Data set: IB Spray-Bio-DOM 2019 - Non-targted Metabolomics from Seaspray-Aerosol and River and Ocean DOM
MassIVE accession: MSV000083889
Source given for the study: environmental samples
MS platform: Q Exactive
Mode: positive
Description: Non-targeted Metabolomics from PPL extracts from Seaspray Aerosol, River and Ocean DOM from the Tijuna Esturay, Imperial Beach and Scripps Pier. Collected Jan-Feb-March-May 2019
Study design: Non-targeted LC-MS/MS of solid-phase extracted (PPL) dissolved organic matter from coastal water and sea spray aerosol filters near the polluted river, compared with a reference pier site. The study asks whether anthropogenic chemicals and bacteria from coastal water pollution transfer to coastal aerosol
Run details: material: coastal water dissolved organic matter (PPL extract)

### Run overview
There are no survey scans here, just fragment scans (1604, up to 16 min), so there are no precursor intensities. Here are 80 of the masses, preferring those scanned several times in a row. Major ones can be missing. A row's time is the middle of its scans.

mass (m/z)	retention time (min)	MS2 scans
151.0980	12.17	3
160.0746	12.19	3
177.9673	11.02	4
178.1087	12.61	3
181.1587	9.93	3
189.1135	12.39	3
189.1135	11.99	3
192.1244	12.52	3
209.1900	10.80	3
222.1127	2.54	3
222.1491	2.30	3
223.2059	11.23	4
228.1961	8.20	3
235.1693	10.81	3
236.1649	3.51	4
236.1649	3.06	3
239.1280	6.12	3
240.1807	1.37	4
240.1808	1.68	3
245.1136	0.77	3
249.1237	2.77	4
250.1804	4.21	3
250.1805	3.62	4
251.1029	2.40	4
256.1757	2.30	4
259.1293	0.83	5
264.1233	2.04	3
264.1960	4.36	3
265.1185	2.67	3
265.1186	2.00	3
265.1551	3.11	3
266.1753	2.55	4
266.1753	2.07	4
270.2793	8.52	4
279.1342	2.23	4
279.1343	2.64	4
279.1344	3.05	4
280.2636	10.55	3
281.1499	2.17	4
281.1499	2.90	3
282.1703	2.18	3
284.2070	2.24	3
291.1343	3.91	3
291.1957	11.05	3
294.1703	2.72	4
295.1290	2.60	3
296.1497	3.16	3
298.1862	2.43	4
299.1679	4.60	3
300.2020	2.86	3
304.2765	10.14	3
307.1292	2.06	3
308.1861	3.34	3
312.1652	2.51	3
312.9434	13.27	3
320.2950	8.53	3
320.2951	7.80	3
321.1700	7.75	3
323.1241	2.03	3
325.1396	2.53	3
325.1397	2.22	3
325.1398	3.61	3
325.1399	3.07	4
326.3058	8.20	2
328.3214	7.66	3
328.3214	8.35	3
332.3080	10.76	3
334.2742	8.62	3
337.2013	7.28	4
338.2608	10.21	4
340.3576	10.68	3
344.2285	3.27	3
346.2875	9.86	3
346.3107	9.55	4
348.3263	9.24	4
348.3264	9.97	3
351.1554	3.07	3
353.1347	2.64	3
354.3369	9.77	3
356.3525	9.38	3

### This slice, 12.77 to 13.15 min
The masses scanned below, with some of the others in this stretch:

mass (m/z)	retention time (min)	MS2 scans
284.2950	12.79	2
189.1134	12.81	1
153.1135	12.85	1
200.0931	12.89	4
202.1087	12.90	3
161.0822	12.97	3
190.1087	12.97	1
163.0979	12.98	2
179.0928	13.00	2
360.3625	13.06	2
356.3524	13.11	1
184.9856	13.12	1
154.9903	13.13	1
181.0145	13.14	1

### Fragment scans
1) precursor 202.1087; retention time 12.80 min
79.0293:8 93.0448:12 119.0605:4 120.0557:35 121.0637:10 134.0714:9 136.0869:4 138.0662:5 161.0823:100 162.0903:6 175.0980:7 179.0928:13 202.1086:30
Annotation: The ion is C10H12N5+.
Peak assignments: 79.0293: C4H3N2+; 93.0448: C5H5N2+; 120.0557: C6H6N3+ (C4H6N2 lost); 134.0714: C7H8N3+ (C3H4N2 lost); 161.0823: C8H9N4+ (C2H3N lost); 175.0980: C9H11N4+ (HCN lost); 202.1086: C10H12N5+ (precursor)

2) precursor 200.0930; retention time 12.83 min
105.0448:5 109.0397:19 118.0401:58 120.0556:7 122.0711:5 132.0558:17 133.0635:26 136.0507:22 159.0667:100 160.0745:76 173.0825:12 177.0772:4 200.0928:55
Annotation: The ion is C10H10N5+.
Peak assignments: 105.0448: C6H5N2+ (C4H5N3 lost); 118.0401: C6H4N3+ (C4H6N2 lost); 120.0556: C6H6N3+ (C4H4N2 lost); 122.0711: C6H8N3+ (C4H2N2 lost); 132.0558: C7H6N3+ (C3H4N2 lost); 133.0635: C7H7N3+•; 159.0667: C8H7N4+ (C2H3N lost); 160.0745: C8H8N4+•; 173.0825: C9H9N4+ (HCN lost); 200.0928: C10H10N5+ (precursor)

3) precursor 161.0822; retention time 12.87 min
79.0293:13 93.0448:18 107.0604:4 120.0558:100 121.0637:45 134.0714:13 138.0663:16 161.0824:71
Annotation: The ion is C8H9N4+.
Peak assignments: 79.0293: C4H3N2+ (C4H6N2 lost); 93.0448: C5H5N2+ (C3H4N2 lost); 107.0604: C6H7N2+ (C2H2N2 lost); 120.0558: C6H6N3+ (C2H3N lost); 121.0637: C6H7N3+•; 134.0714: C7H8N3+ (HCN lost); 161.0824: C8H9N4+ (precursor)

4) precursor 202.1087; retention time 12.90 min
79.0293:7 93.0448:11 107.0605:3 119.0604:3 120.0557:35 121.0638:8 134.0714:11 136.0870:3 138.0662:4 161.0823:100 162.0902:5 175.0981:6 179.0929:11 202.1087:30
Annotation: The ion is C10H12N5+.
Peak assignments: 79.0293: C4H3N2+; 93.0448: C5H5N2+; 120.0557: C6H6N3+ (C4H6N2 lost); 134.0714: C7H8N3+ (C3H4N2 lost); 161.0823: C8H9N4+ (C2H3N lost); 175.0981: C9H11N4+ (HCN lost); 202.1087: C10H12N5+ (precursor)

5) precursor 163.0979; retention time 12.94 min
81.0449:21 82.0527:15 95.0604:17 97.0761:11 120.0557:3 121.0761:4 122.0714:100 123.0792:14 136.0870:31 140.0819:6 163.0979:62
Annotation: The ion is C8H11N4+.
Peak assignments: 81.0449: C4H5N2+ (C4H6N2 lost); 95.0604: C5H7N2+ (C3H4N2 lost); 97.0761: C5H9N2+ (C3H2N2 lost); 122.0714: C6H8N3+ (C2H3N lost); 123.0792: C6H9N3+•; 136.0870: C7H10N3+ (HCN lost); 163.0979: C8H11N4+ (precursor)

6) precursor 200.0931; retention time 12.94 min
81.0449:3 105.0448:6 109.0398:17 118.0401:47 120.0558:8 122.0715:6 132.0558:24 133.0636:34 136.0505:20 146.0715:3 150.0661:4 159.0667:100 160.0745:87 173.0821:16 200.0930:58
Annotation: The ion is C10H10N5+.
Peak assignments: 105.0448: C6H5N2+ (C4H5N3 lost); 118.0401: C6H4N3+ (C4H6N2 lost); 120.0558: C6H6N3+ (C4H4N2 lost); 122.0715: C6H8N3+ (C4H2N2 lost); 132.0558: C7H6N3+ (C3H4N2 lost); 133.0636: C7H7N3+•; 159.0667: C8H7N4+ (C2H3N lost); 160.0745: C8H8N4+•; 173.0821: C9H9N4+ (HCN lost); 200.0930: C10H10N5+ (precursor)

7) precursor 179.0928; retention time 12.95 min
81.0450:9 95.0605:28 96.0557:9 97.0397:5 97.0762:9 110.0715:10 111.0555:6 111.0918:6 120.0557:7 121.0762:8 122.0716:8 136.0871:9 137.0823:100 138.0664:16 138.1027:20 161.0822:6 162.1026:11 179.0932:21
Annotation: The ion is C8H11N4O+.
Peak assignments: 81.0450: C4H5N2+ (C4H6N2O lost); 95.0605: C5H7N2+ (C3H4N2O lost); 96.0557: C4H6N3+ (C4H5NO lost); 97.0397: C4H5N2O+ (C4H6N2 lost); 97.0762: C5H9N2+ (C3H2N2O lost); 110.0715: C5H8N3+ (C3H3NO lost); 111.0555: C5H7N2O+ (C3H4N2 lost); 111.0918: C6H11N2+ (C2N2O lost); 120.0557: C6H6N3+ (C2H5NO lost); 121.0762: C7H9N2+ (CH2N2O lost); 122.0716: C6H8N3+ (C2H3NO lost); 136.0871: C7H10N3+ (HNCO lost); 137.0823: C6H9N4+ (C2H2O lost); 138.0664: C6H8N3O+ (C2H3N lost); 161.0822: C8H9N4+ (H2O lost); 179.0932: C8H11N4O+ (precursor)

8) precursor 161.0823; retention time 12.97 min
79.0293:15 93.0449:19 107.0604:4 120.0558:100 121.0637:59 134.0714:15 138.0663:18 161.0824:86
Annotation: The ion is C8H9N4+.
Peak assignments: 79.0293: C4H3N2+ (C4H6N2 lost); 93.0449: C5H5N2+ (C3H4N2 lost); 107.0604: C6H7N2+ (C2H2N2 lost); 120.0558: C6H6N3+ (C2H3N lost); 121.0637: C6H7N3+•; 134.0714: C7H8N3+ (HCN lost); 161.0824: C8H9N4+ (precursor)

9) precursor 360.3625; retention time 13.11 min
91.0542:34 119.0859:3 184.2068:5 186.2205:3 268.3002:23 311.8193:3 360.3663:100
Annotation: Tentative formulas, best first: C25H46N+, score 0.88. Assuming C25H46N+: fragment formulas: 268.3002 C18H38N+, 184.2068 C12H26N+, 119.0859 C9H11+, 91.0542 C7H7+. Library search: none.

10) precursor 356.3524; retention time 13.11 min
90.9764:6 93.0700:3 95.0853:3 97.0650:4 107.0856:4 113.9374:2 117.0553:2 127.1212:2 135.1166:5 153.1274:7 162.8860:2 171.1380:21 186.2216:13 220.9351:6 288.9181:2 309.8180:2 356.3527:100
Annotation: C22H46NO2+; most likely C22H45NO2 as [M+H]+. No structure assigned.
Peak assignments: 93.0700: C7H9+; 95.0853: C7H11+; 97.0650: C6H9O+; 107.0856: C8H11+; 135.1166: C10H15+; 153.1274: C10H17O+; 171.1380: C10H19O2+; 186.2216: C12H28N+; 356.3527: C22H46NO2+ (precursor)

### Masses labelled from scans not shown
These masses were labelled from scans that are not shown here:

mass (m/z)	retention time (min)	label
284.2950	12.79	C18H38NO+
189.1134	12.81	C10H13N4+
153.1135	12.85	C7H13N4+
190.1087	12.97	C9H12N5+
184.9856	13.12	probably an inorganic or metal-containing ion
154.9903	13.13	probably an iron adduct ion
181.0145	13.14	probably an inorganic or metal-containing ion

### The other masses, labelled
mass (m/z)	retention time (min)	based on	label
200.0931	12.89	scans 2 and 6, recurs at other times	C10H10N5+ (perhaps background, or a peak's tail)
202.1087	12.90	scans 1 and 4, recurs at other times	C10H12N5+ (perhaps background, or a peak's tail)
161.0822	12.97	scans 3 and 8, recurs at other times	C8H9N4+ (perhaps background, or a peak's tail)
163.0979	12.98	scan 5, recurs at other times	C8H11N4+ (perhaps background, or a peak's tail)
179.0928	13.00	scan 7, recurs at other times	C8H11N4O+ (perhaps background, or a peak's tail)
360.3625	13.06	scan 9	unassigned
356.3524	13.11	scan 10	probably C22H45NO2 [M+H]+